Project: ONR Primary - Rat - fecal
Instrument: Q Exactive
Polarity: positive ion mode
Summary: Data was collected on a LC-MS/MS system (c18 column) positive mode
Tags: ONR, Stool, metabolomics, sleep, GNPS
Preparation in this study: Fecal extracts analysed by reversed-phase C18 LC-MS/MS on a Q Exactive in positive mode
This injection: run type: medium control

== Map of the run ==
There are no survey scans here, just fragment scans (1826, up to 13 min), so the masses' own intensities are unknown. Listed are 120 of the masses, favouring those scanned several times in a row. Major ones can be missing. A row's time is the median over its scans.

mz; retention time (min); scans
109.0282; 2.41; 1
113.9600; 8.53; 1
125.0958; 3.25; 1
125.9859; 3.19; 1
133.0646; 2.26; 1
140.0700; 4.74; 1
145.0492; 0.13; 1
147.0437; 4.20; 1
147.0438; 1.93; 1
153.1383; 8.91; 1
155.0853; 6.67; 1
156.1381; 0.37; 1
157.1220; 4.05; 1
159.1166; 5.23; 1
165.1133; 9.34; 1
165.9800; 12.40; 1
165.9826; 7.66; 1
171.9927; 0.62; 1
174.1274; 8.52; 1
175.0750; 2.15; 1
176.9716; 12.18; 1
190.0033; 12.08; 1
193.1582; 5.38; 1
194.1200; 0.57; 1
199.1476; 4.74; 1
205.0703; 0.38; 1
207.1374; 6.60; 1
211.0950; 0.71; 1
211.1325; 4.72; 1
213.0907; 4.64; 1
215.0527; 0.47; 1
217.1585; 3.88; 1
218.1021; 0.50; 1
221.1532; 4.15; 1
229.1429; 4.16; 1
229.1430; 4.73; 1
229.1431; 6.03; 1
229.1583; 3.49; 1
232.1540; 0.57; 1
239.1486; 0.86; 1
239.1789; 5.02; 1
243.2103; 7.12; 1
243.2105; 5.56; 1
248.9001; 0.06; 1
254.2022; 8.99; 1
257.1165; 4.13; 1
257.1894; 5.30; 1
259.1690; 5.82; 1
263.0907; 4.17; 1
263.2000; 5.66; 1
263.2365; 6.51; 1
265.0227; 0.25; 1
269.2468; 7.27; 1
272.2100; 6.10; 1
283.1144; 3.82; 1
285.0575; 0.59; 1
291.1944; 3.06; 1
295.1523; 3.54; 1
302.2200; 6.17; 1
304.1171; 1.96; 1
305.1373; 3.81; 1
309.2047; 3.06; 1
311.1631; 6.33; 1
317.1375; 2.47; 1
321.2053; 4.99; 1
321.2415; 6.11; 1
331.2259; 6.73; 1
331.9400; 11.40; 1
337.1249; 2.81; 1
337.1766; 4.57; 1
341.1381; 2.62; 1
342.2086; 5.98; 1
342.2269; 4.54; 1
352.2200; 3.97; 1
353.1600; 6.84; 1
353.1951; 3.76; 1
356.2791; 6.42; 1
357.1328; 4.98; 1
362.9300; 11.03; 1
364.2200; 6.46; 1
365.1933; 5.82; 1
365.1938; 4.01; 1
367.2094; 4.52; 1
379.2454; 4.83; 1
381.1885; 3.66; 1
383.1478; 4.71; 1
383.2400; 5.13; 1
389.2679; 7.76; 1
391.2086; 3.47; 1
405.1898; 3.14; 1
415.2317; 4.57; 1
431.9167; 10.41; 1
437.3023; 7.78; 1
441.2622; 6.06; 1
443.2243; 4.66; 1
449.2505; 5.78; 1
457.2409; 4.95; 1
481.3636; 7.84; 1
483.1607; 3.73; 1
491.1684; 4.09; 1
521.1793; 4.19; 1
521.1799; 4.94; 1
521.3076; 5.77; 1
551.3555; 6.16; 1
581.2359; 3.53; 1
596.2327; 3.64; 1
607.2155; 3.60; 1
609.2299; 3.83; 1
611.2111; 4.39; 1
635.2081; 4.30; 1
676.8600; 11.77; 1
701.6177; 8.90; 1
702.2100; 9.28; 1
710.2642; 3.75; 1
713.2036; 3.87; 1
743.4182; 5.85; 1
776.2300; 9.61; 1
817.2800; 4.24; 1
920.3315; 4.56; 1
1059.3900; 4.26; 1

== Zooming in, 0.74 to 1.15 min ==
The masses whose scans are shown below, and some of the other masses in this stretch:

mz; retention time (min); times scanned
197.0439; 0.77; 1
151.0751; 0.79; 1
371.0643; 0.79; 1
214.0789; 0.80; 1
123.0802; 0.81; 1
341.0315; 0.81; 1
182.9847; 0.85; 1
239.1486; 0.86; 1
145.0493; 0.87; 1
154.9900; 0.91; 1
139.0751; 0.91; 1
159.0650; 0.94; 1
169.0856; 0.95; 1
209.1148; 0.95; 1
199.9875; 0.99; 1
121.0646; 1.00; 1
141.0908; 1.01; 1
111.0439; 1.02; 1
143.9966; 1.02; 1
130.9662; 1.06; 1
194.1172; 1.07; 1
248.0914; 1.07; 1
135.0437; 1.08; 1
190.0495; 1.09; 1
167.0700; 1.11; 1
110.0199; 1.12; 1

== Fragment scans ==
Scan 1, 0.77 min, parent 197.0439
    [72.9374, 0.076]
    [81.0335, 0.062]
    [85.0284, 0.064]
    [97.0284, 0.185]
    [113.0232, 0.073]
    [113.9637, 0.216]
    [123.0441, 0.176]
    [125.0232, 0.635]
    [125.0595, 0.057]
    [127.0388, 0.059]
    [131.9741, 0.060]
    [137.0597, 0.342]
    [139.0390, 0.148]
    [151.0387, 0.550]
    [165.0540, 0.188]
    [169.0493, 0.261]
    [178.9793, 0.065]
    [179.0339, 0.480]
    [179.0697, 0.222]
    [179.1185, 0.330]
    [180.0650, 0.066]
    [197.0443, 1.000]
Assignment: The ion is C9H9O5+.
Peaks: 81.0335 C5H5O+ | 85.0284 C4H5O2+ | 97.0284 C5H5O2+ | 113.0232 C5H5O3+ loss of C4H4O2 | 123.0441 C7H7O2+ loss of C2H2O3 | 125.0232 C6H5O3+ loss of C3H4O2 | 125.0595 C7H9O2+ loss of C2O3 | 127.0388 C6H7O3+ loss of C3H2O2 | 139.0390 C7H7O3+ loss of C2H2O2 | 151.0387 C8H7O3+ loss of CH2O2 | 169.0493 C8H9O4+ loss of CO | 179.0339 C9H7O4+ loss of H2O | 197.0443 C9H9O5+ precursor

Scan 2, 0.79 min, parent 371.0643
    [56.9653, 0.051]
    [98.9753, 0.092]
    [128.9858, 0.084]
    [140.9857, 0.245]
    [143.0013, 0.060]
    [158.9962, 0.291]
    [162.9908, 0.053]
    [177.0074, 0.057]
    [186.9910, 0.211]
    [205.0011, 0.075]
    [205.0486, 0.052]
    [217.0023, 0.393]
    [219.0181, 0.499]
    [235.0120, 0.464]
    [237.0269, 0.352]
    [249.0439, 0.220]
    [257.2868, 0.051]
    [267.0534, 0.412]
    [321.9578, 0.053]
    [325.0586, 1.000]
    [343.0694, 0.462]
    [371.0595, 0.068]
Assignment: Likely metal adduct ion.

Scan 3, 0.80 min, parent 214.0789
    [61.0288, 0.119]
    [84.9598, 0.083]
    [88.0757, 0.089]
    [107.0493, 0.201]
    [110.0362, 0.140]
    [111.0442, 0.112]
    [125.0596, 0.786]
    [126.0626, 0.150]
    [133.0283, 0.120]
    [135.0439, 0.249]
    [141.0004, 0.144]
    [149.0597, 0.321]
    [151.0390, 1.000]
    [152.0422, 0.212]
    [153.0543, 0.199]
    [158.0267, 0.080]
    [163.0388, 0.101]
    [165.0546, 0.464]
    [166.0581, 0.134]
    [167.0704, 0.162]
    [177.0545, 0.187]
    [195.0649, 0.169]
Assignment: Fragments with one fitting formula: 88.0757 C4H10NO+, 61.0288 C2H5O2+.

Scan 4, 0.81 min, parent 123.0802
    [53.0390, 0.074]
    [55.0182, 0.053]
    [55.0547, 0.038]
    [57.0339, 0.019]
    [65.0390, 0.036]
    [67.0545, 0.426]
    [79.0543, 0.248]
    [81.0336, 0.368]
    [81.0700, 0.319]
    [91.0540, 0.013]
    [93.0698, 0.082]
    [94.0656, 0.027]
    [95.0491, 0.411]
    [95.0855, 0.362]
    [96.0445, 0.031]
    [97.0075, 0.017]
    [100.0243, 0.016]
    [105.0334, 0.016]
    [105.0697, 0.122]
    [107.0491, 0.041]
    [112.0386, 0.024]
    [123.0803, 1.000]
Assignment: The ion is C8H11O+.
Peaks: 53.0390 C4H5+ loss of C4H6O | 55.0182 C3H3O+ loss of C5H8 | 55.0547 C4H7+ loss of C4H4O | 57.0339 C3H5O+ loss of C5H6 | 65.0390 C5H5+ loss of C3H6O | 67.0545 C5H7+ loss of C3H4O | 79.0543 C6H7+ loss of C2H4O | 81.0336 C5H5O+ loss of C3H6 | 81.0700 C6H9+ loss of C2H2O | 93.0698 C7H9+ loss of CH2O | 95.0491 C6H7O+ loss of C2H4 | 95.0855 C7H11+ loss of CO | 105.0697 C8H9+ loss of H2O | 107.0491 C7H7O+ loss of CH4 | 123.0803 C8H11O+ precursor

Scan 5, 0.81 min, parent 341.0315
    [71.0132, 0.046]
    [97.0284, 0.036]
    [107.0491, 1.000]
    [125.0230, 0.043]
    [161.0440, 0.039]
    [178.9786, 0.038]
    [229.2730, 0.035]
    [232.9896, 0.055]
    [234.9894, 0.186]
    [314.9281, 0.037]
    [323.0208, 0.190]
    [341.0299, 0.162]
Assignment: Formula candidates: C16H10N2O5P+ 0.12. Neutral losses: H2O to 323.0208. Fragments with one fitting formula: 107.0491 C7H7O+.

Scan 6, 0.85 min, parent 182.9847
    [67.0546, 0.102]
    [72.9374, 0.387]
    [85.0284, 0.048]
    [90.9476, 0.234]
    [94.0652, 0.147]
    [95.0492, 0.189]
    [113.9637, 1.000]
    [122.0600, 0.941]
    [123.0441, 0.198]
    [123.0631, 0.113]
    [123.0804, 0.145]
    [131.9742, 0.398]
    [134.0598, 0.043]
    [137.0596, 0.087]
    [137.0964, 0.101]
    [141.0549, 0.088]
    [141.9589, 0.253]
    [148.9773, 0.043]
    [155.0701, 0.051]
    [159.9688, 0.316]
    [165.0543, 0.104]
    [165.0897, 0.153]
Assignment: Probably not a sample metabolite as such: iron adduct ion, FeC5H7N2O2+. A better scan would help confirm this.

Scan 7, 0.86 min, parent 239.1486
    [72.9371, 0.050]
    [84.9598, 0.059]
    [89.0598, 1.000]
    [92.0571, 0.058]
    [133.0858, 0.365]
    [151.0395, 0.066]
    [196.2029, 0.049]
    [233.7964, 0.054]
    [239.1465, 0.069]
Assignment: Likely pentaethylene glycol, OCCOCCOCCOCCOCCO (C10H22O6, [M+H]+). Likely class: Organooxygen compounds.
Structure candidates for C10H22O6 [M+H]+, most likely first: pentaethylene glycol, OCCOCCOCCOCCOCCO, p=0.83 | none of these, p=0.17
Peaks: 89.0598 C4H9O2+ from *CCOCCO | 133.0858 C6H13O3+ from *CCOCCOCCO | 239.1465 C10H23O6+ precursor

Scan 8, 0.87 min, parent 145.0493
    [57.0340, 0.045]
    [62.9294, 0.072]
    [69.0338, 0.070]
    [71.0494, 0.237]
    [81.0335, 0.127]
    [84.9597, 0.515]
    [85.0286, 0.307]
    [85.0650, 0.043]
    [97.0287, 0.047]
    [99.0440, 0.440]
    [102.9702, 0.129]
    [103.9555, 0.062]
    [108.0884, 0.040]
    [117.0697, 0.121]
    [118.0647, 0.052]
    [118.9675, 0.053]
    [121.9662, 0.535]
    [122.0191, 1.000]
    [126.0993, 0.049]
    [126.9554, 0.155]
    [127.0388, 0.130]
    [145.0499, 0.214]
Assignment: Tentative composition C6H9O4+. Some main peaks are unassigned, so the spectrum may be mixed.

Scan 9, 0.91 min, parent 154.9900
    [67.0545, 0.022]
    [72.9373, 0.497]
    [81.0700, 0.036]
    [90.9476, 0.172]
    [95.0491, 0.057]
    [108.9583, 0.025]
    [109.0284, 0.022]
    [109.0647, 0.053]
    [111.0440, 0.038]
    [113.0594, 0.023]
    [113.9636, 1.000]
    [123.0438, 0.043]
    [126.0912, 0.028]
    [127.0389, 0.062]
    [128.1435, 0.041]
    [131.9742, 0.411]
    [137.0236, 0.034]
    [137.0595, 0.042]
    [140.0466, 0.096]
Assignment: Likely inorganic or metal-containing ion.

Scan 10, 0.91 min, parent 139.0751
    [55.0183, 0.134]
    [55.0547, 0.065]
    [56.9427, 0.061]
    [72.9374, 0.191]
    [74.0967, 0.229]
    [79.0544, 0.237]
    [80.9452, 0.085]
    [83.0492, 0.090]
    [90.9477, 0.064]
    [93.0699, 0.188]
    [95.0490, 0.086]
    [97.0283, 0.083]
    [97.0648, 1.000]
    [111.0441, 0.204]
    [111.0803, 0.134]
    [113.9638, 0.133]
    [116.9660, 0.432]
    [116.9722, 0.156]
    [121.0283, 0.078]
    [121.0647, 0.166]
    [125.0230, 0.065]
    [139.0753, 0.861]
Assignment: The ion is C8H11O2+.
Peaks: 55.0183 C3H3O+ loss of C5H8O | 55.0547 C4H7+ loss of C4H4O2 | 79.0544 C6H7+ loss of C2H4O2 | 83.0492 C5H7O+ loss of C3H4O | 93.0699 C7H9+ loss of CH2O2 | 95.0490 C6H7O+ loss of C2H4O | 97.0283 C5H5O2+ loss of C3H6 | 97.0648 C6H9O+ loss of C2H2O | 111.0441 C6H7O2+ loss of C2H4 | 111.0803 C7H11O+ loss of CO | 121.0647 C8H9O+ loss of H2O | 139.0753 C8H11O2+ precursor

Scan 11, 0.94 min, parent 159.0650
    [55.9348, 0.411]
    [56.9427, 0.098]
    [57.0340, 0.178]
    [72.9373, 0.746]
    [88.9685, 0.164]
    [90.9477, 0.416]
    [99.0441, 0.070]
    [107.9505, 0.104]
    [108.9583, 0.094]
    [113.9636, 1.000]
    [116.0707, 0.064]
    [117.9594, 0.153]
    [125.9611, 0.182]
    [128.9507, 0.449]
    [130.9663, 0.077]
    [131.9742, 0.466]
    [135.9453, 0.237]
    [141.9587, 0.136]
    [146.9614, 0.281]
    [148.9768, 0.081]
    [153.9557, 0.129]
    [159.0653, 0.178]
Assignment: Tentative composition C7H11O4+. The call may need more than this one scan. Some main peaks are unassigned, so the spectrum may be mixed.

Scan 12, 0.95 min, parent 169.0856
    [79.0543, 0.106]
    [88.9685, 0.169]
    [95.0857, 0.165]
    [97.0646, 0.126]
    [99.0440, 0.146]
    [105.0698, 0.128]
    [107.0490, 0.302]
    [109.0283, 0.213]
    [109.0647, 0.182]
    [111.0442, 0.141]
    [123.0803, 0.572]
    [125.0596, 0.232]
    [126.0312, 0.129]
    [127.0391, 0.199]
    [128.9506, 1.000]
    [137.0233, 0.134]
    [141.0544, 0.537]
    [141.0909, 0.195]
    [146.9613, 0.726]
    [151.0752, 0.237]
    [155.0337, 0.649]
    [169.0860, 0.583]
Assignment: The ion is C9H13O3+.
Peaks: 79.0543 C6H7+ loss of C3H6O3 | 95.0857 C7H11+ loss of C2H2O3 | 97.0646 C6H9O+ loss of C3H4O2 | 99.0440 C5H7O2+ loss of C4H6O | 105.0698 C8H9+ loss of CH2O2 + H2O | 107.0490 C7H7O+ loss of C2H6O2 | 109.0283 C6H5O2+ loss of C3H8O | 109.0647 C7H9O+ loss of C2H4O2 | 111.0442 C6H7O2+ loss of C3H6O | 123.0803 C8H11O+ loss of CH2O2 | 125.0596 C7H9O2+ loss of C2H4O | 126.0312 C6H6O3+• | 127.0391 C6H7O3+ loss of C3H6 | 141.0544 C7H9O3+ loss of C2H4 | 141.0909 C8H13O2+ loss of CO | 151.0752 C9H11O2+ loss of H2O | 169.0860 C9H13O3+ precursor

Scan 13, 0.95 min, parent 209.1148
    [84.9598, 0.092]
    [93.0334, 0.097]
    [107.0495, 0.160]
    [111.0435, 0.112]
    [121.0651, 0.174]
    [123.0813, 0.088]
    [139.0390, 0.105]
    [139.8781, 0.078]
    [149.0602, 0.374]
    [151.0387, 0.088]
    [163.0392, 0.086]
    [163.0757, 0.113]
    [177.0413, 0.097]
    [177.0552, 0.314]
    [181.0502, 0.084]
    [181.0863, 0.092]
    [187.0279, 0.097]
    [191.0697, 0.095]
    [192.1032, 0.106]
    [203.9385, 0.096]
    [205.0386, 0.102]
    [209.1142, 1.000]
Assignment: Fragments with one fitting formula: 111.0435 C6H7O2+.

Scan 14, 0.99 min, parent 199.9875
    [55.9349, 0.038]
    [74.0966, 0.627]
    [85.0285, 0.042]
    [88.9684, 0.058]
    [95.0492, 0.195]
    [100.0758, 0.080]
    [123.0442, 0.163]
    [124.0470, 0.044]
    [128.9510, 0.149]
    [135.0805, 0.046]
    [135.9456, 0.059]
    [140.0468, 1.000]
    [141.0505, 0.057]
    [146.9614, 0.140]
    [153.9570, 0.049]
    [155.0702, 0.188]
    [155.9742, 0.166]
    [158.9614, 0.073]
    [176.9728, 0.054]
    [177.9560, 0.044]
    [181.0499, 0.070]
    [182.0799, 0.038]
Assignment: Likely inorganic or metal-containing ion. A better scan would help confirm this.

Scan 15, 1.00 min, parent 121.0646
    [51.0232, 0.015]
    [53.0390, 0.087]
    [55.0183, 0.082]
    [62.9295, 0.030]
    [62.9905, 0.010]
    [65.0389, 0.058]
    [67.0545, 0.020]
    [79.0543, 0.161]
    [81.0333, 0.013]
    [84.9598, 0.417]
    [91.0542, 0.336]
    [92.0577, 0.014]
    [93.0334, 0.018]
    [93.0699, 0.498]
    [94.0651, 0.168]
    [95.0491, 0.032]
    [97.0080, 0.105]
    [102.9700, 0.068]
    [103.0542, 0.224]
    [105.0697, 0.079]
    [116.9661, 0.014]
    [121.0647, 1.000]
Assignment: The ion is C8H9O+.
Peaks: 53.0390 C4H5+ loss of C4H4O | 55.0183 C3H3O+ loss of C5H6 | 65.0389 C5H5+ loss of C3H4O | 67.0545 C5H7+ loss of C3H2O | 79.0543 C6H7+ loss of C2H2O | 91.0542 C7H7+ loss of CH2O | 93.0699 C7H9+ loss of CO | 95.0491 C6H7O+ loss of C2H2 | 103.0542 C8H7+ loss of H2O | 121.0647 C8H9O+ precursor

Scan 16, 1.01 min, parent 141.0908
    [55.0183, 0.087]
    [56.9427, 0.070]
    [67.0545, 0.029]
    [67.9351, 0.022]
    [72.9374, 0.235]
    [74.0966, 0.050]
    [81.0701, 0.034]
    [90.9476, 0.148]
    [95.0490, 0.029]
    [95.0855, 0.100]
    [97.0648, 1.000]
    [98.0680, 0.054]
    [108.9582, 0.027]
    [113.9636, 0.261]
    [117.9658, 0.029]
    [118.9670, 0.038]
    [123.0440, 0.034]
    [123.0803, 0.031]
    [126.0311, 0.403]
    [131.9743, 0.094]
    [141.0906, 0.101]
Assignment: The ion is C8H13O2+.
Structure candidates for C8H12O2 [M+H]+, most likely first: ethenyl hex-2-enoate, C=COC(=O)C=CCCC, p=0.23 | 6-ethenoxyhex-1-en-3-one, C=COCCCC(=O)C=C, p=0.07 | CCCC=CC(=O)CC=O (in silico), p=0.05 | 5-oxooct-6-enal, CC=CC(=O)CCCC=O, p=0.04 | ethenyl 4-methylpent-2-enoate, C=COC(=O)C=CC(C)C, p=0.04 | none of these, p=0.57
Peaks: 55.0183 C3H3O+ loss of C5H10O | 95.0855 C7H11+ loss of CH2O2 | 97.0648 C6H9O+ loss of C2H4O | 141.0906 C8H13O2+ precursor

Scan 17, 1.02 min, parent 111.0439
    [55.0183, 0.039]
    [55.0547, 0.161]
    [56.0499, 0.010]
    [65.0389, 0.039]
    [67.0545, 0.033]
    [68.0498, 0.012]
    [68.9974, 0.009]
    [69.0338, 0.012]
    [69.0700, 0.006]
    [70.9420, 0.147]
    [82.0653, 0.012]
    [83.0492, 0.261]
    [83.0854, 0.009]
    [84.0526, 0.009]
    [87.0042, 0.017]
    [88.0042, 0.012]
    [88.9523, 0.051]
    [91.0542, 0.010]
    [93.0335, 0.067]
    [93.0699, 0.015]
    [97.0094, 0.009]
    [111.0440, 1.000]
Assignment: The ion is C6H7O2+.
Peaks: 55.0183 C3H3O+ loss of C3H4O | 55.0547 C4H7+ loss of C2O2 | 65.0389 C5H5+ loss of CH2O2 | 67.0545 C5H7+ loss of CO2 | 69.0338 C4H5O+ loss of C2H2O | 83.0492 C5H7O+ loss of CO | 93.0335 C6H5O+ loss of H2O | 111.0440 C6H7O2+ precursor

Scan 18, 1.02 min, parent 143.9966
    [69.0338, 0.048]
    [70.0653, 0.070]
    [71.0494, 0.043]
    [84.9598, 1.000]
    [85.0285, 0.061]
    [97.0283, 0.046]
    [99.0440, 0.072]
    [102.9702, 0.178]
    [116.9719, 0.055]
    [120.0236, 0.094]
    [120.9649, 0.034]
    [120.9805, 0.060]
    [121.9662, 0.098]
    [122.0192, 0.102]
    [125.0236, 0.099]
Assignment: Likely inorganic or metal-containing ion.

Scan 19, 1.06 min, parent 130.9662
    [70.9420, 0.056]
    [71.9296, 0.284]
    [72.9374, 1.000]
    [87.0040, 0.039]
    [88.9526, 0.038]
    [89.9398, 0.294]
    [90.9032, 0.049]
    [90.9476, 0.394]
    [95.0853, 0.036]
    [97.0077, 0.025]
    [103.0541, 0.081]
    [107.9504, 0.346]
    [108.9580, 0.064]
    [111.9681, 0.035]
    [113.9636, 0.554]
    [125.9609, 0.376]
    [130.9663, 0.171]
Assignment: Likely inorganic or metal-containing ion.

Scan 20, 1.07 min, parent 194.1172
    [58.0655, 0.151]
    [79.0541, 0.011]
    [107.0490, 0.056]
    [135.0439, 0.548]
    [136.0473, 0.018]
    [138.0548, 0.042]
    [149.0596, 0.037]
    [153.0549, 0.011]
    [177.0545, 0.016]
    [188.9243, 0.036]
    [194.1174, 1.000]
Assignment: Tentatively (4-carboxyphenyl)methyl-trimethylazanium, C[N+](C)(C)Cc1ccc(C(=O)O)cc1 or a related isomer (C11H16NO2, [M]+).
Structure candidates for C11H16NO2 [M]+, most likely first: (4-carboxyphenyl)methyl-trimethylazanium, C[N+](C)(C)Cc1ccc(C(=O)O)cc1, p=0.47 | (3-carboxyphenyl)methyl-trimethylazanium, C[N+](C)(C)Cc1cccc(C(=O)O)c1, p=0.06 | none of these, p=0.47
Peaks: 58.0655 C3H8N+ | 107.0490 C7H7O+ loss of C4H9NO | 135.0439 C8H7O2+ loss of C3H9N | 138.0548 C7H8NO2+ loss of C4H8 | 149.0596 C9H9O2+ loss of C2H7N | 194.1174 C11H16NO2+ precursor

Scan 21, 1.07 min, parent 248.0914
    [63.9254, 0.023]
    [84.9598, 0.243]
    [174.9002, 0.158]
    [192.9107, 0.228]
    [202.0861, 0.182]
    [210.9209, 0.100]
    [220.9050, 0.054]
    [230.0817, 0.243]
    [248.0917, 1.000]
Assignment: Ion C13H14NO4+, likely [M+H]+ of C13H13NO4; structure open.

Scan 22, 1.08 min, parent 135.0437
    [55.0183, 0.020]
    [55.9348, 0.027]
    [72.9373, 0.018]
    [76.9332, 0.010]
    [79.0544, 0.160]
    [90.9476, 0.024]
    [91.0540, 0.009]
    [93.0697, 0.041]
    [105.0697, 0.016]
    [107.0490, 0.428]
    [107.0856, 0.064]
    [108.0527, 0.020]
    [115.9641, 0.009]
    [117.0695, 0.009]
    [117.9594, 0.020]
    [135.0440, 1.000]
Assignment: The ion is C8H7O2+. Possibly formed in the source.
Peaks: 55.0183 C3H3O+ loss of C5H4O | 79.0544 C6H7+ loss of C2O2 | 107.0490 C7H7O+ loss of CO | 135.0440 C8H7O2+ precursor

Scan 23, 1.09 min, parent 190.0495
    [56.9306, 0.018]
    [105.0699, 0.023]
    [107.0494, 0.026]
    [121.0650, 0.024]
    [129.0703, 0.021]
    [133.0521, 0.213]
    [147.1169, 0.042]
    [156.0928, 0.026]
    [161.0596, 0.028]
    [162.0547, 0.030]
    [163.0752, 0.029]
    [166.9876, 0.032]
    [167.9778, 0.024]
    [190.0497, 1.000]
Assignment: Ion C10H8NO3+, likely [M+H]+ of C10H7NO3; structure open.
Peaks: 107.0494 C7H7O+ loss of C3HNO2 | 133.0521 C8H7NO+• | 162.0547 C9H8NO2+ loss of CO | 190.0497 C10H8NO3+ precursor

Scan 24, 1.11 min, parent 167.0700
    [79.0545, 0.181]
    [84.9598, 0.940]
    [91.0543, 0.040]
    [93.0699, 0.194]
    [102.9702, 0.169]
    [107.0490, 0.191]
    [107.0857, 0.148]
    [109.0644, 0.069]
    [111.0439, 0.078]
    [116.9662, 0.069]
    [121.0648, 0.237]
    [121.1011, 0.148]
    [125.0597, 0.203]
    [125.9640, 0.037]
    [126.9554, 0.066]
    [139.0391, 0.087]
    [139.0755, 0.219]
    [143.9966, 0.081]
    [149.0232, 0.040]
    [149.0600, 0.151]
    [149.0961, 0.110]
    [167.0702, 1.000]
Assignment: The ion is C9H11O3+.
Peaks: 79.0545 C6H7+ loss of C3H4O3 | 91.0543 C7H7+ loss of C2H4O3 | 93.0699 C7H9+ loss of C2H2O3 | 107.0490 C7H7O+ loss of C2H4O2 | 109.0644 C7H9O+ loss of C2H2O2 | 111.0439 C6H7O2+ loss of C3H4O | 121.0648 C8H9O+ loss of CH2O2 | 125.0597 C7H9O2+ loss of C2H2O | 139.0391 C7H7O3+ loss of C2H4 | 139.0755 C8H11O2+ loss of CO | 149.0600 C9H9O2+ loss of H2O | 167.0702 C9H11O3+ precursor

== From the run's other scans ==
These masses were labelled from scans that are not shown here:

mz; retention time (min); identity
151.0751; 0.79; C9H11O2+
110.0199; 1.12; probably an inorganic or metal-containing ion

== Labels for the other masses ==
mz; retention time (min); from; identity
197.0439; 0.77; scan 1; C9H9O5+
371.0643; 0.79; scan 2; probably a metal adduct ion
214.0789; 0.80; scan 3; no label
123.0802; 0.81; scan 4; C8H11O+
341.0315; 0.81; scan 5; no label
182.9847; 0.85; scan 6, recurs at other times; probably an iron adduct ion (perhaps background, or a peak's tail)
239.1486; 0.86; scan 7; likely pentaethylene glycol, C10H22O6 [M+H]+, usually a lab contaminant
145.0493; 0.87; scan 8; tentatively C6H9O4+ (the spectrum may be mixed)
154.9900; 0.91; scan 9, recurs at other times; probably an inorganic or metal-containing ion (perhaps background, or a peak's tail)
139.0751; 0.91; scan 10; C8H11O2+
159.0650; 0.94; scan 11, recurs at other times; tentatively C7H11O4+ (the spectrum may be mixed) (perhaps background, or a peak's tail)
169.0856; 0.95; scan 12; C9H13O3+
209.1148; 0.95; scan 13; no label
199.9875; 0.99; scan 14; probably an inorganic or metal-containing ion
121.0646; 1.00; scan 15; C8H9O+
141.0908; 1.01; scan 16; C8H13O2+
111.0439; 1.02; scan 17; C6H7O2+
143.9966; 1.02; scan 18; probably an inorganic or metal-containing ion
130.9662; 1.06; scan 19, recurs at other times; probably an inorganic or metal-containing ion (perhaps background, or a peak's tail)
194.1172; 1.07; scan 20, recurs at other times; tentatively (4-carboxyphenyl)methyl-trimethylazanium or an isomer, C11H16NO2 [M]+, usually a lab contaminant (perhaps background, or a peak's tail)
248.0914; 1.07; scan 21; probably C13H13NO4 [M+H]+
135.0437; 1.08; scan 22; C8H7O2+
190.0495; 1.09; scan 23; probably C10H7NO3 [M+H]+
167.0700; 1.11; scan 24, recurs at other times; C9H11O3+ (perhaps background, or a peak's tail)